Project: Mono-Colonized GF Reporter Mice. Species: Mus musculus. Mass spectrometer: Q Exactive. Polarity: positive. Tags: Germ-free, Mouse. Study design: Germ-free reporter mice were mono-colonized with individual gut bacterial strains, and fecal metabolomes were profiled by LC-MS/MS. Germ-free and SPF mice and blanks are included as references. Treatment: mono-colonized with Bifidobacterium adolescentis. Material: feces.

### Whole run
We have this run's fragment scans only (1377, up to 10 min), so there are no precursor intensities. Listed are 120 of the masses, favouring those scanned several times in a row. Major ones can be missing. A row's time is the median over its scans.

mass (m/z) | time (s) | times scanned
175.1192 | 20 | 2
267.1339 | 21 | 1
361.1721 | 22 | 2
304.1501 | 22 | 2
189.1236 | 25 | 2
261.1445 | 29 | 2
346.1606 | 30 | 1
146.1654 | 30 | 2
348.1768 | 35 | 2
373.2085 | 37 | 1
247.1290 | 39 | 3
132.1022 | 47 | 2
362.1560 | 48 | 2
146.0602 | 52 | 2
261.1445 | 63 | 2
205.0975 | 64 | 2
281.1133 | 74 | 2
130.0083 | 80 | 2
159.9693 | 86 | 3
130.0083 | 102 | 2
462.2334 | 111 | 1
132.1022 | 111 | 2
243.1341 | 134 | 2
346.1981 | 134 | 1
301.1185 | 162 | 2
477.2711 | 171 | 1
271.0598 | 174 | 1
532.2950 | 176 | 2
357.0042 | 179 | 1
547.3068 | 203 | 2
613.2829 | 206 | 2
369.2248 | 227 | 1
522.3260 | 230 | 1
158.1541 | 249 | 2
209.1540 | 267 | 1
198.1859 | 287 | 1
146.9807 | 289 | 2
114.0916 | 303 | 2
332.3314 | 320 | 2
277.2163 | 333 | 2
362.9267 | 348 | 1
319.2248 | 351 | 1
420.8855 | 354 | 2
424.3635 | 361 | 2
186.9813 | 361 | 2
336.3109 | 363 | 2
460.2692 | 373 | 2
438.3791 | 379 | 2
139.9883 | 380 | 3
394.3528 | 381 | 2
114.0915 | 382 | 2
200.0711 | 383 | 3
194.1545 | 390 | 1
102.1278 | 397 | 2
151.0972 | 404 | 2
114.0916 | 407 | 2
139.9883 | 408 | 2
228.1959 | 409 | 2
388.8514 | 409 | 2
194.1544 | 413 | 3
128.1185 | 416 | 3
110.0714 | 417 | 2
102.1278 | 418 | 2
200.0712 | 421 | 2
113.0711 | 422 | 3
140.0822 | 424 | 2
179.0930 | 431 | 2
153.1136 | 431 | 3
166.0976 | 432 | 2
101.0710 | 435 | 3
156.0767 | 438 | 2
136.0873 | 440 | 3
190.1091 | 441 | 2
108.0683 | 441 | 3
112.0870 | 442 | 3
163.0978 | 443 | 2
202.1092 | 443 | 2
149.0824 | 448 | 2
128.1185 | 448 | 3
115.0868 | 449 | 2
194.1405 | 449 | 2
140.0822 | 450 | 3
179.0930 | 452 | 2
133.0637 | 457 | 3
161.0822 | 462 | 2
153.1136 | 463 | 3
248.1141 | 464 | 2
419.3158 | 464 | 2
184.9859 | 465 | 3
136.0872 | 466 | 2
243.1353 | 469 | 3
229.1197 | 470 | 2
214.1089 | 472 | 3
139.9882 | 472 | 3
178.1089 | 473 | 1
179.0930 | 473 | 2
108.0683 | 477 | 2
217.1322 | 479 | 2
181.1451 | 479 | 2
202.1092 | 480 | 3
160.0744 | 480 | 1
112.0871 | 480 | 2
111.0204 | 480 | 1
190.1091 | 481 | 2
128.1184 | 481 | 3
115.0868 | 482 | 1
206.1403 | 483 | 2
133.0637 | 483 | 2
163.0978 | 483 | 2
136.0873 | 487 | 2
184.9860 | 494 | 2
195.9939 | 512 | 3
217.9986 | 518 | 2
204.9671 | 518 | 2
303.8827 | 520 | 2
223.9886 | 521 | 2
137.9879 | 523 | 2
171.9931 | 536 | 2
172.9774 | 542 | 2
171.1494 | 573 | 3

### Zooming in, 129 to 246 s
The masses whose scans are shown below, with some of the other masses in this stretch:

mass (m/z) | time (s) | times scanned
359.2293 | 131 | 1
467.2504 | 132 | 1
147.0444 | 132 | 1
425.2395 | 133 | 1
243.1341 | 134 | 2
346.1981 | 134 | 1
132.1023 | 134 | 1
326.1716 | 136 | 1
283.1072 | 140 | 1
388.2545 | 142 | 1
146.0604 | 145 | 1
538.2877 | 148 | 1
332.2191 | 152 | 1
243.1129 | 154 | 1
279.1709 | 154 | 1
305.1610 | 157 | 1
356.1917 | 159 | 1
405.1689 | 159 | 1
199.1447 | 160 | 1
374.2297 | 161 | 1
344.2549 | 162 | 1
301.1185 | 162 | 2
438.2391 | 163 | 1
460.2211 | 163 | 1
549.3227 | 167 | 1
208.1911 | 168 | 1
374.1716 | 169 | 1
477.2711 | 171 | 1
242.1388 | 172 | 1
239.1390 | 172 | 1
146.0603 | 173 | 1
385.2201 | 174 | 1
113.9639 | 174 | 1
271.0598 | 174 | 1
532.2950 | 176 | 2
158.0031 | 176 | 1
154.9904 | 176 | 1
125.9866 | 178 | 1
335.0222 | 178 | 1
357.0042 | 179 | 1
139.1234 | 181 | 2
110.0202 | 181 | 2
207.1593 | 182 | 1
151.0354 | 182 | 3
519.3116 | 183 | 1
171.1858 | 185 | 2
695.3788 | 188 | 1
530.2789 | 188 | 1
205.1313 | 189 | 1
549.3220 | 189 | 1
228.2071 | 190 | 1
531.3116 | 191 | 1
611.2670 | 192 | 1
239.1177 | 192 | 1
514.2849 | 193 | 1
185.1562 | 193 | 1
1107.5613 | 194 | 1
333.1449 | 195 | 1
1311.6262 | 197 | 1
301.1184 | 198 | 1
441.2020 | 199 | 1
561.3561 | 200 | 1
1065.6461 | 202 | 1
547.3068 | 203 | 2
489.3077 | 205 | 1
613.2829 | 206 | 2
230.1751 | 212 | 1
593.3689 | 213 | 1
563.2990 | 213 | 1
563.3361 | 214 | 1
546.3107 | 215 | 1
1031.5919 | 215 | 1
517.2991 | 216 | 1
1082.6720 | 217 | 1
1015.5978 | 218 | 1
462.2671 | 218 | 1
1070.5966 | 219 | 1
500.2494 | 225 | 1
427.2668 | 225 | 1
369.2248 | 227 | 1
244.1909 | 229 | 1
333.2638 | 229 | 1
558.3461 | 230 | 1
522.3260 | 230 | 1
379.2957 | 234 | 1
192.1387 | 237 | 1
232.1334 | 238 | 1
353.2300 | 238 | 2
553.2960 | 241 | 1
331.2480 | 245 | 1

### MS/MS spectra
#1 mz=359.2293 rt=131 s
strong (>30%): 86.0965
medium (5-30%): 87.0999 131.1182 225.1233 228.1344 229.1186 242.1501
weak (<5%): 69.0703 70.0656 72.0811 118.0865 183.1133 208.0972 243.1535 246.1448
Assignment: [M+H]+ of C16H30N4O5; a weak lead is Ile-Gln-Val, CCC(C)C(N)C(=O)NC(CCC(N)=O)C(=O)NC(C(=O)O)C(C)C or something close to it. Class: Carboxylic acids and derivatives.
Candidates for C16H30N4O5 [M+H]+, with the chance of each:
38% Ile-Gln-Val, CCC(C)C(N)C(=O)NC(CCC(N)=O)C(=O)NC(C(=O)O)C(C)C
11% Leu-Gln-Val, CC(C)CC(N)C(=O)NC(CCC(N)=O)C(=O)NC(C(=O)O)C(C)C
51% other
Annotated peaks:
72.0811 C4H10N+
86.0965 C5H12N+
118.0865 C5H12NO2+
131.1182 C6H15N2O+
183.1133 C9H15N2O2+
225.1233 C11H17N2O3+
228.1344 C10H18N3O3+
229.1186 C10H17N2O4+
242.1501 C11H20N3O3+

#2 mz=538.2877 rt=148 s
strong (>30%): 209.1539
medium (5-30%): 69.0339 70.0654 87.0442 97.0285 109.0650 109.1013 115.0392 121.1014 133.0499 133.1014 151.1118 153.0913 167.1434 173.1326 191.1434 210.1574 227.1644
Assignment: Ion C24H44NO12+, likely [M+NH4]+ of C24H40O12; structure open.
Annotated peaks:
69.0339 C4H5O+
87.0442 C4H7O2+
97.0285 C5H5O2+
109.0650 C7H9O+
109.1013 C8H13+
115.0392 C5H7O3+
121.1014 C9H13+
133.0499 C5H9O4+
133.1014 C10H13+
151.1118 C10H15O+
153.0913 C9H13O2+
167.1434 C11H19O+
173.1326 C13H17+
191.1434 C13H19O+
209.1539 C13H21O2+
227.1644 C13H23O3+

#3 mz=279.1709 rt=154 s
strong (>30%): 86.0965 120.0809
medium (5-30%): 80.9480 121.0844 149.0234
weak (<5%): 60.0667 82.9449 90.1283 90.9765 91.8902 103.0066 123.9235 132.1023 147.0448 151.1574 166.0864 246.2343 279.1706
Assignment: [M+H]+ of C15H22N2O3; a weak lead is H-Phe-Leu-OH, CC(C)CC(NC(=O)C(N)Cc1ccccc1)C(=O)O or something close to it.
Annotated peaks:
86.0965 C5H12N+
120.0809 C8H10N+
149.0234 C8H5O3+
166.0864 C9H12NO2+
279.1706 precursor

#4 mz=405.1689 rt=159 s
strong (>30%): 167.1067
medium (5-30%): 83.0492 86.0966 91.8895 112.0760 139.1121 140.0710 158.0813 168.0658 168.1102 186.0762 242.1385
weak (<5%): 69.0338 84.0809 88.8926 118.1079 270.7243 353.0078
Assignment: By mass alone: 168.0658 C8H10NO3+, 158.0813 C7H12NO3+, 140.0710 C7H10NO2+, 139.1121 C9H15O+, 112.0760 C6H10NO+, 86.0966 C5H12N+, 83.0492 C5H7O+. Candidate ion formulas, none certain: C17H29N2O7S+, score 0.38. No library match.

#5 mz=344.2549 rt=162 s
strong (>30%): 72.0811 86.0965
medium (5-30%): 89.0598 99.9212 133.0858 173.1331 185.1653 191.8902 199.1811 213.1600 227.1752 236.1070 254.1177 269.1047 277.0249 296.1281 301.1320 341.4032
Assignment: Ion C17H34N3O4+, likely [M+H]+ of C17H33N3O4; structure open.
Annotated peaks:
72.0811 C4H10N+
86.0965 C5H12N+
173.1331 C13H17+
185.1653 C10H21N2O+
199.1811 C11H23N2O+
213.1600 C11H21N2O2+
227.1752 C12H23N2O2+

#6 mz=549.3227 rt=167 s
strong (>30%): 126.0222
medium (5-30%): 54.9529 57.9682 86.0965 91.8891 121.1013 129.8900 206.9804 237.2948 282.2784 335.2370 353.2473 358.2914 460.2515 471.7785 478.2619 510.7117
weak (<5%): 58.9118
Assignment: By mass alone: 121.1013 C9H13+, 86.0965 C5H12N+. No confident formula. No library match.

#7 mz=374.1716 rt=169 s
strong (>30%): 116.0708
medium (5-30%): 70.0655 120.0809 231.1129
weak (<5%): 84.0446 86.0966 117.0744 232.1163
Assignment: [M+H]+ of C19H23N3O5; a weak lead is O=C1CCC(C(=O)NC(Cc2ccccc2)C(=O)N2CCCC2C(=O)O)N1 or something close to it.
Annotated peaks:
70.0655 C4H8N+
116.0708 C5H10NO2+
120.0809 C8H10N+
231.1129 C13H15N2O2+

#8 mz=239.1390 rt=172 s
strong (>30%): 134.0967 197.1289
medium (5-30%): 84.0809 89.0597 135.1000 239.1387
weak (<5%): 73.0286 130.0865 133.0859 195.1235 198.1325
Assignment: Tentative composition C12H19N2O3+. Class: Carboxylic acids and derivatives.
Candidates for C12H18N2O3 [M+H]+, with the chance of each:
17% CC(=O)NC(CCCCn1cccc1)C(=O)O (in silico)
83% other
Annotated peaks:
84.0809 C5H10N+
130.0865 C6H12NO2+
134.0967 C9H12N+
197.1289 C10H17N2O2+ loss of C2H2O
239.1387 precursor

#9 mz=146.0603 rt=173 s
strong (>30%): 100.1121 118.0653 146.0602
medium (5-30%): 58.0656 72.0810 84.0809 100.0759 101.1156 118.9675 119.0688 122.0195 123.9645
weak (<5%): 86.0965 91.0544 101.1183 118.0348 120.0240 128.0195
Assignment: Ion formula C9H8NO+; adduct and structure open. Much of the strong signal is not assigned to this ion.

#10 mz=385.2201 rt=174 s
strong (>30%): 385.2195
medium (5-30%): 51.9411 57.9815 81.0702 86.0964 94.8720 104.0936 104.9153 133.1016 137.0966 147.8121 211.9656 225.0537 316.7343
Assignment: By mass alone: 137.0966 C9H13O+, 133.1016 C10H13+, 86.0964 C5H12N+, 81.0702 C6H9+. Often a marker: 86.0964 (leucine or isoleucine immonium); isomers are possible. No confident formula. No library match.

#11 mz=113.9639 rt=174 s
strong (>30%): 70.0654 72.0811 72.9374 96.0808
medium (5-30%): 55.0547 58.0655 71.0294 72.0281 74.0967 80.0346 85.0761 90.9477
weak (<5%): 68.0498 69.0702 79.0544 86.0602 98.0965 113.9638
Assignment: No confident formula. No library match.

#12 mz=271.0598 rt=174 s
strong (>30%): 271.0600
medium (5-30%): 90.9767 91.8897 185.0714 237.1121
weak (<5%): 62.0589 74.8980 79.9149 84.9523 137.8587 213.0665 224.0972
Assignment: Tentative composition C15H11O5+. Possibly formed in the source.

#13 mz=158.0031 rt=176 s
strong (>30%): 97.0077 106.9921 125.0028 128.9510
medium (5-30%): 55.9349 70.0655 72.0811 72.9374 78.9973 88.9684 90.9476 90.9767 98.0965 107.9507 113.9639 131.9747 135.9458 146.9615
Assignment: No confident formula. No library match.

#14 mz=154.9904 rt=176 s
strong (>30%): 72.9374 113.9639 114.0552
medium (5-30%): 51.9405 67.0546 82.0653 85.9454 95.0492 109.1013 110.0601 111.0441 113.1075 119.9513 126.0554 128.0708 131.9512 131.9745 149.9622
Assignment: Likely iron adduct ion: FeC4H7N2O+.

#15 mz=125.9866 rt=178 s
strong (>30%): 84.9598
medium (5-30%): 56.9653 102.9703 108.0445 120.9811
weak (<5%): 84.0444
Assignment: Likely calcium adduct ion: CaC3H4NO2+.

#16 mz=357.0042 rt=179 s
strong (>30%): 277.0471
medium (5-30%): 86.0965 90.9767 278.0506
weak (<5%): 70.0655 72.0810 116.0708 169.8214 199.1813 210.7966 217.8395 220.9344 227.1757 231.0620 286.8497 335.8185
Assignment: Neutral losses: SO3 to 277.0471. By mass alone: 86.0965 C5H12N+. No confident formula. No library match.

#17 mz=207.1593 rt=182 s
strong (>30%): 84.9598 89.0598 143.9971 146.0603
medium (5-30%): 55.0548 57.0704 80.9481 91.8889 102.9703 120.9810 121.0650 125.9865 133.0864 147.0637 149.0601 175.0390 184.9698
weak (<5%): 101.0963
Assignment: Ion formula C10H23O4+; adduct and structure open. Much of the strong signal is not assigned to this ion.

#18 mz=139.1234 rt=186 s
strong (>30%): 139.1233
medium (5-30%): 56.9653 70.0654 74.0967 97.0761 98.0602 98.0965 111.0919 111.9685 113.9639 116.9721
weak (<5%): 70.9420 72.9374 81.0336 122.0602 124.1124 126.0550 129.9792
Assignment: Tentative composition C8H15N2+. The call may need more than this one scan.

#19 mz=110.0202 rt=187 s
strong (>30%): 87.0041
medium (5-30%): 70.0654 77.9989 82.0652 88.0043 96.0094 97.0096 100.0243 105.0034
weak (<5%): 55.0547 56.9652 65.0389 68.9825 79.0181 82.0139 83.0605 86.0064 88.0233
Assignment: Likely inorganic or metal-containing ion.

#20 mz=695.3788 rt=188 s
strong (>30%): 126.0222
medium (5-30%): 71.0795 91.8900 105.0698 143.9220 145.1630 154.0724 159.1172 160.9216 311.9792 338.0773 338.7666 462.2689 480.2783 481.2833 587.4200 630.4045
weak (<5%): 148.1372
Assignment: Ion C32H59N2O12S+, likely [M+NH4]+ of C32H55NO12S; structure open. This scan alone may not settle the call.
Annotated peaks:
105.0698 C8H9+
126.0222 C2H8NO3S+
159.1172 C12H15+
462.2689 C22H40NO9+
481.2833 C23H45O8S+

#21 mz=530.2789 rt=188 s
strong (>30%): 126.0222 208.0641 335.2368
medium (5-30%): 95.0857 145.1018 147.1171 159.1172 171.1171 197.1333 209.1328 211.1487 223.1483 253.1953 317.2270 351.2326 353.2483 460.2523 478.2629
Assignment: Tentative composition C26H44NO8S+. Class: Steroids and steroid derivatives.
Annotated peaks:
95.0857 C7H11+
126.0222 C2H8NO3S+
145.1018 C11H13+
147.1171 C11H15+
159.1172 C12H15+
171.1171 C13H15+
197.1333 C15H17+
208.0641 C7H14NO4S+
209.1328 C16H17+
211.1487 C16H19+
223.1483 C17H19+
253.1953 C19H25+
317.2270 C24H29+
335.2368 C24H31O+
351.2326 C24H31O2+
353.2483 C24H33O2+

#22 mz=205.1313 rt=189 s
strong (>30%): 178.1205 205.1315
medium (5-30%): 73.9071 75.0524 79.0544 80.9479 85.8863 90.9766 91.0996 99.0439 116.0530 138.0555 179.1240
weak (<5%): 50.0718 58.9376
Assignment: Ion formula C10H18N2NaO+; adduct and structure open. This scan alone may not settle the call.
Annotated peaks:
79.0544 C6H7+
178.1205 C9H17NNaO+ loss of HCN
205.1315 precursor

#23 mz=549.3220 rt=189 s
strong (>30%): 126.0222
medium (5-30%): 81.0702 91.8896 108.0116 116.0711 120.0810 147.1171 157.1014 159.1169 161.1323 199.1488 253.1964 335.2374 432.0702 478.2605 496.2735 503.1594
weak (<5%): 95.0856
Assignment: Ion C26H49N2O8S+, likely [M+NH4]+ of C26H45NO8S; structure open.
Candidates for C26H45NO8S [M+NH4]+, with the chance of each:
15% CC(CC(O)C(=O)NCCS(=O)(=O)O)C1CC(O)C2C3C(O)CC4CC(O)CCC4(C)C3CCC12C
8% CC(CC(O)C(=O)NCCS(=O)(=O)O)C1CCC2C3C(O)C(O)C4CC(O)CCC4(C)C3CCC12C (in silico)
77% other
Annotated peaks:
81.0702 C6H9+
95.0856 C7H11+
108.0116 C2H6NO2S+
116.0711 C5H10NO2+
120.0810 C8H10N+
126.0222 C2H8NO3S+
147.1171 C11H15+
157.1014 C12H13+
159.1169 C12H15+
161.1323 C12H17+
199.1488 C15H19+
253.1964 C19H25+
496.2735 C26H42NO6S+ loss of 2 H2O + NH3

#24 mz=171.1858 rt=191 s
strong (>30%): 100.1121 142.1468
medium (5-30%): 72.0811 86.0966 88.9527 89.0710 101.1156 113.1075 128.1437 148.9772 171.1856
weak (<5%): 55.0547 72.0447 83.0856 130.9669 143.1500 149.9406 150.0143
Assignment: Ion C10H23N2+, likely [M+H]+ of C10H22N2; structure open.
Candidates for C10H22N2 [M+H]+, with the chance of each:
17% N,N,N',N'-tetraethylethene-1,2-diamine, CCN(C=CN(CC)CC)CC
83% other
Annotated peaks:
72.0811 C4H10N+ loss of C6H13N
86.0966 C5H12N+ loss of C5H11N
100.1121 C6H14N+ loss of C4H9N
113.1075 C6H13N2+ loss of C4H10
128.1437 C8H18N+ loss of C2H5N
171.1856 precursor

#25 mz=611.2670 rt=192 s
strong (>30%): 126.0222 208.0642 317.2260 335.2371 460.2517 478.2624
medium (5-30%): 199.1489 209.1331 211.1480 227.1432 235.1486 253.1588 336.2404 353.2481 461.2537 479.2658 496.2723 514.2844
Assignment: Ion C26H47N2O10S2+, likely [M+NH4]+ of C26H43NO10S2; structure open.
Annotated peaks:
126.0222 C2H8NO3S+
199.1489 C15H19+
208.0642 C7H14NO4S+
211.1480 C16H19+
227.1432 C16H19O+
514.2844 C26H44NO7S+ loss of H3NO3S

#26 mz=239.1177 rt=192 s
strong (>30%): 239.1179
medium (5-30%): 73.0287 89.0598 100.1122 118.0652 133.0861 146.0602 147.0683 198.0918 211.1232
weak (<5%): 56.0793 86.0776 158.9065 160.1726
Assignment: Tentative composition C15H15N2O+. This scan alone may not settle the call.
Annotated peaks:
118.0652 C8H8N+
146.0602 C9H8NO+ loss of C6H7N
147.0683 C9H9NO+•
198.0918 C13H12NO+ loss of C2H3N
211.1232 C14H15N2+ loss of CO
239.1179 precursor

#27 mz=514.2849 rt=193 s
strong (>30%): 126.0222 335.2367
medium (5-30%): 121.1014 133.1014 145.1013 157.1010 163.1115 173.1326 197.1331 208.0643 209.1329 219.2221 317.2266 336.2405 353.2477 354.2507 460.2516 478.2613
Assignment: Ion C26H44NO7S+, likely [M+H]+ of C26H43NO7S; structure open. Class: Steroids and steroid derivatives.
Candidates for C26H43NO7S [M+H]+, with the chance of each:
11% 7-oxo-taurodeoxycholate, CC(CCC(=O)NCCS(=O)(=O)O)C1CCC2C3C(=O)CC4CC(O)CCC4(C)C3CC(O)C12C
6% CC(CCC(=O)NCCS(=O)(=O)O)C1CCC2C3C(=O)C(O)C4CC(O)CCC4(C)C3CCC12C (in silico)
83% other
Annotated peaks:
121.1014 C9H13+
126.0222 C2H8NO3S+
133.1014 C10H13+
145.1013 C11H13+
157.1010 C12H13+
163.1115 C11H15O+
173.1326 C13H17+
197.1331 C15H17+
208.0643 C7H14NO4S+
209.1329 C16H17+
317.2266 C24H29+
335.2367 C24H31O+
353.2477 C24H33O2+
460.2516 C26H38NO4S+ loss of 3 H2O
478.2613 C26H40NO5S+ loss of 2 H2O

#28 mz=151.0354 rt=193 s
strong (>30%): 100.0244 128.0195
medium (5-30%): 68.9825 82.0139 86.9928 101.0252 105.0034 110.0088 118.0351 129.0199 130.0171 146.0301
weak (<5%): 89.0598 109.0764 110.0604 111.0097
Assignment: Likely magnesium adduct ion: MgC5H7N2O2+.

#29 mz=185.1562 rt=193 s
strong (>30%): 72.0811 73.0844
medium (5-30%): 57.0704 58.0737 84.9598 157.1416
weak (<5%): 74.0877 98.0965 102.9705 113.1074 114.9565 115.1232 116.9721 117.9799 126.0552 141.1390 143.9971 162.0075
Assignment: No confident formula. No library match.

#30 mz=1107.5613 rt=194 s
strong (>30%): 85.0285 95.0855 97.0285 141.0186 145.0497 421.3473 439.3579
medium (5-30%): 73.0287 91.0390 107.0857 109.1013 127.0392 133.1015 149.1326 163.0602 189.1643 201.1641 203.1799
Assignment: [M+H]+ of C53H86O24; a weak lead is CC1(C)CC2C3=CCC4C5(C)CCC(OC6OC(C(=O)O)C(O)C(O)C6OC6OC(CO)C(O)C(O)C6OC6OC(CO)C(O)C(O)C6O)C(C)(CO)C5CCC4(C)C3(C)CCC2(C)C(OC2OCC(O)C(O)C2O)C1O or something close to it. Class: Prenol lipids.
Annotated peaks:
73.0287 C3H5O2+
85.0285 C4H5O2+
91.0390 C3H7O3+
95.0855 C7H11+
97.0285 C5H5O2+
107.0857 C8H11+
109.1013 C8H13+
127.0392 C6H7O3+
133.1015 C10H13+
141.0186 C6H5O4+
145.0497 C6H9O4+
149.1326 C11H17+
163.0602 C6H11O5+
189.1643 C14H21+
201.1641 C15H21+
203.1799 C15H23+
421.3473 C30H45O+
439.3579 C30H47O2+

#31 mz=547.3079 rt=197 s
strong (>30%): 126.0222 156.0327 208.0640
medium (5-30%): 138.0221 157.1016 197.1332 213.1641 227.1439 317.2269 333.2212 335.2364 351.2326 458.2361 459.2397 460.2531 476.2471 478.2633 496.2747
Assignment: By mass alone: 157.1016 C12H13+. No confident formula. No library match.

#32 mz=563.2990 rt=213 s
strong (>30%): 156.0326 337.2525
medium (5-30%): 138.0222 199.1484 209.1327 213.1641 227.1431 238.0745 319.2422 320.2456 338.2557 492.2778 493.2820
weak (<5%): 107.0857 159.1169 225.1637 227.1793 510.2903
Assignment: [M+NH4]+ of C26H43NO9S; a weak lead is CC(CCC(=O)NCC(=O)O)C1CCC2C3C(O)CC4CC(OS(=O)(=O)O)CCC4(C)C3CC(O)C12C or something close to it. Class: Steroids and steroid derivatives. This scan alone may not settle the call.
Candidates for C26H43NO9S [M+NH4]+, with the chance of each:
22% CC(CCC(=O)NCC(=O)O)C1CCC2C3C(O)CC4CC(OS(=O)(=O)O)CCC4(C)C3CC(O)C12C
7% CC(CCC(=O)NCC(=O)O)C1CCC2C3C(OS(=O)(=O)O)CC4CC(O)CCC4(C)C3CC(O)C12C
71% other
Annotated peaks:
107.0857 C8H11+
138.0222 C3H8NO3S+
156.0326 C3H10NO4S+
199.1484 C15H19+
213.1641 C16H21+
227.1431 C16H19O+
227.1793 C17H23+
238.0745 C8H16NO5S+

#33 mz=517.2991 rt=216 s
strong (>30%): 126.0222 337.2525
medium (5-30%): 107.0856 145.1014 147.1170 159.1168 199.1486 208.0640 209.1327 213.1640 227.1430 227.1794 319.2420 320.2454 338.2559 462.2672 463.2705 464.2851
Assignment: Tentative composition C22H41N6O8+. The call may need more than this one scan.
Annotated peaks:
107.0856 C8H11+
145.1014 C11H13+
147.1170 C11H15+
159.1168 C12H15+
199.1486 C15H19+
208.0640 C13H8N2O+•
209.1327 C16H17+
213.1640 C16H21+
227.1430 C16H19O+
227.1794 C17H23+
320.2454 C17H30N5O+
338.2559 C17H32N5O2+

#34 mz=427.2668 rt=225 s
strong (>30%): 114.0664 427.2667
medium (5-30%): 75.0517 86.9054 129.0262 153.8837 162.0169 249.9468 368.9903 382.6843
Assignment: Tentative composition C21H40NaO7+. Another ion of the same compound would help confirm this.

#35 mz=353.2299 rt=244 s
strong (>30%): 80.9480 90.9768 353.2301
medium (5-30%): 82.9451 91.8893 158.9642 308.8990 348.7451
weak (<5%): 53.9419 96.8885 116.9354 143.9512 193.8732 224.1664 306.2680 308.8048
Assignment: Tentative composition C18H34NaO5+. This scan alone may not settle the call.

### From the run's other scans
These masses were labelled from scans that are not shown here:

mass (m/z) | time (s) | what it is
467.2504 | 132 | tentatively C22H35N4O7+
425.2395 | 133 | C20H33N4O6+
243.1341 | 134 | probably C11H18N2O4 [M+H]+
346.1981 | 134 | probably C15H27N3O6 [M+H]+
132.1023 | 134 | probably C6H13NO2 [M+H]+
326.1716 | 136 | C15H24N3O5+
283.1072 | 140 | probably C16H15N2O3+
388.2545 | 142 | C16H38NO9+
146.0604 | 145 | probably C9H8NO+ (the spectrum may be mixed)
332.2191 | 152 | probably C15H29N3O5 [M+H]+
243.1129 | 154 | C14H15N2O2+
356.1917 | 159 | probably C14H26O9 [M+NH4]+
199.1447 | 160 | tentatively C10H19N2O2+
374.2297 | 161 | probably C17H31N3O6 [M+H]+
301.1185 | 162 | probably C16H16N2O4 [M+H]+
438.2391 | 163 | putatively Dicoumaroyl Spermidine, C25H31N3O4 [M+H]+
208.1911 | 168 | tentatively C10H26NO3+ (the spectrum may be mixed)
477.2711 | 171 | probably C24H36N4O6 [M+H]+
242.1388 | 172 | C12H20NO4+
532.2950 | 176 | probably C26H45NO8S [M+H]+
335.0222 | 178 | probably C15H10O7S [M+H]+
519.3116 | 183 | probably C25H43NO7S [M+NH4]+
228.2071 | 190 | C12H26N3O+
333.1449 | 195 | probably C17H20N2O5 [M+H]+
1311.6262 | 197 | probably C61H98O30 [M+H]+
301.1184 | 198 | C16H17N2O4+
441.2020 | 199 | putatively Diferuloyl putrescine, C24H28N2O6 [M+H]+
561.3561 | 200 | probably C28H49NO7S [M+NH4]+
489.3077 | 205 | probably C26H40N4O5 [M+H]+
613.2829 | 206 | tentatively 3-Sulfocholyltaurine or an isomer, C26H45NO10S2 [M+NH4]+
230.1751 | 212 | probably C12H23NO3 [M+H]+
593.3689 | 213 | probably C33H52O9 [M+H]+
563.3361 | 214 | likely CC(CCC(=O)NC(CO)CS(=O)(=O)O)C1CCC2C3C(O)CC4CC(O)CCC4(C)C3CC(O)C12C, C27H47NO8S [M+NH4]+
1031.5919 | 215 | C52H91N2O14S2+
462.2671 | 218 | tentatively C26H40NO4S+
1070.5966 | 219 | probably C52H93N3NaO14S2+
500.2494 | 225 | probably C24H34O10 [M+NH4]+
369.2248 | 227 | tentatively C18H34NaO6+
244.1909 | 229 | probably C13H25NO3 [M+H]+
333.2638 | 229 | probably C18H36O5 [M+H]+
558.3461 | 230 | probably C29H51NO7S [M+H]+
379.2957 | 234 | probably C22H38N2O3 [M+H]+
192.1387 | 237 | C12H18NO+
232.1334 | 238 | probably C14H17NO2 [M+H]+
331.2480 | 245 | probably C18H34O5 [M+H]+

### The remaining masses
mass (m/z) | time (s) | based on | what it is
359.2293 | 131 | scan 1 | tentatively Ile-Gln-Val or an isomer, C16H30N4O5 [M+H]+
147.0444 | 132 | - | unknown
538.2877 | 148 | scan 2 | probably C24H40O12 [M+NH4]+
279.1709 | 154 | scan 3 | tentatively H-Phe-Leu-OH or an isomer, C15H22N2O3 [M+H]+
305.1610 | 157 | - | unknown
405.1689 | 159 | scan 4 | unknown
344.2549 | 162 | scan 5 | probably C17H33N3O4 [M+H]+
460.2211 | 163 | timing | probably [M+Na]+ of the molecule that gives 438.2391 (putatively Dicoumaroyl Spermidine)
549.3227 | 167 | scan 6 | unknown
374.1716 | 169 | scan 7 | tentatively O=C1CCC(C(=O)NC(Cc2ccccc2)C(=O)N2CCCC2C(=O)O)N1 or an isomer, C19H23N3O5 [M+H]+
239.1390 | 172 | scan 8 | tentatively C12H19N2O3+
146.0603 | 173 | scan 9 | probably C9H8NO+ (the spectrum may be mixed)
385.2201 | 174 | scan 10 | unknown
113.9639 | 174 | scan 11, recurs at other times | unknown (perhaps background, or a peak's tail)
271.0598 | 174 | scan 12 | tentatively C15H11O5+
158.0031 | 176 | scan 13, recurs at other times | unknown (perhaps background, or a peak's tail)
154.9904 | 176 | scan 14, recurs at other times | probably an iron adduct ion (perhaps background, or a peak's tail)
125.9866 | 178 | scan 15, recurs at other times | probably a calcium adduct ion (perhaps background, or a peak's tail)
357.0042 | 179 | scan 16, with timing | probably [M+Na]+ of the molecule that gives 335.0222 (C15H10O7S)
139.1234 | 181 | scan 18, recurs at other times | tentatively C8H15N2+ (perhaps background, or a peak's tail)
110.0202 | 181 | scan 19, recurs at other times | probably an inorganic or metal-containing ion (perhaps background, or a peak's tail)
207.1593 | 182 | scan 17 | probably C10H23O4+ (the spectrum may be mixed)
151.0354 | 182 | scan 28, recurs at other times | probably a magnesium adduct ion (perhaps background, or a peak's tail)
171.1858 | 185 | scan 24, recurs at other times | probably C10H22N2 [M+H]+ (perhaps background, or a peak's tail)
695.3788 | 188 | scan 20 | probably C32H55NO12S [M+NH4]+
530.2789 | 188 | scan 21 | tentatively C26H44NO8S+
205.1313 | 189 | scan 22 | probably C10H18N2NaO+
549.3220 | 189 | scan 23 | probably C26H45NO8S [M+NH4]+
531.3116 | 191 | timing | probably [M+NH4]+ of the molecule that gives 514.2849 (C26H43NO7S)
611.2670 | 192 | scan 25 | probably C26H43NO10S2 [M+NH4]+
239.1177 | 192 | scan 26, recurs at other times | tentatively C15H15N2O+ (perhaps background, or a peak's tail)
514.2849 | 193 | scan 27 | probably C26H43NO7S [M+H]+
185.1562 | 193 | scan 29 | unknown
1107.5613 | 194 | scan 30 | tentatively CC1(C)CC2C3=CCC4C5(C)CCC(OC6OC(C(=O)O)C(O)C(O)C6OC6OC(CO)C(O)C(O)C6OC6OC(CO)C(O)C(O)C6O)C(C)(CO)C5CCC4(C)C3(C)CCC2(C)C(OC2OCC(O)C(O)C2O)C1O or an isomer, C53H86O24 [M+H]+
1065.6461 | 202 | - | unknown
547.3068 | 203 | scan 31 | unknown
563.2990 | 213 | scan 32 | tentatively CC(CCC(=O)NCC(=O)O)C1CCC2C3C(O)CC4CC(OS(=O)(=O)O)CCC4(C)C3CC(O)C12C or an isomer, C26H43NO9S [M+NH4]+
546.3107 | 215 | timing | probably [M+H]+ of the molecule that gives 563.3361 (C27H47NO8S)
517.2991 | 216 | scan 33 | tentatively C22H41N6O8+
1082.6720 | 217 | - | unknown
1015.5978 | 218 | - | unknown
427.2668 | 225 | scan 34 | tentatively C21H40NaO7+
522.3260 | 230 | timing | probably [M+H-2H2O]+ of the molecule that gives 558.3461 (C29H51NO7S)
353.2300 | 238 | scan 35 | tentatively C18H34NaO5+
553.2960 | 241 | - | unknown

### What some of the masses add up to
- At 163 s, 2 masses probably come from one molecule, putatively Dicoumaroyl Spermidine (C25H31N3O4): 438.2391 [M+H]+ and 460.2211 [M+Na]+.
- At 178 s, 2 masses probably come from one molecule, C15H10O7S: 335.0222 [M+H]+ and 357.0042 [M+Na]+.
- At 193 s, 2 masses probably come from one molecule, C26H43NO7S: 514.2849 [M+H]+ and 531.3116 [M+NH4]+.
- At 214 s, 2 masses probably come from one molecule, likely CC(CCC(=O)NC(CO)CS(=O)(=O)O)C1CCC2C3C(O)CC4CC(O)CCC4(C)C3CC(O)C12C (C27H47NO8S): 563.3361 [M+NH4]+ and 546.3107 [M+H]+.
- At 230 s, 2 masses probably come from one molecule, C29H51NO7S: 558.3461 [M+H]+ and 522.3260 [M+H-2H2O]+.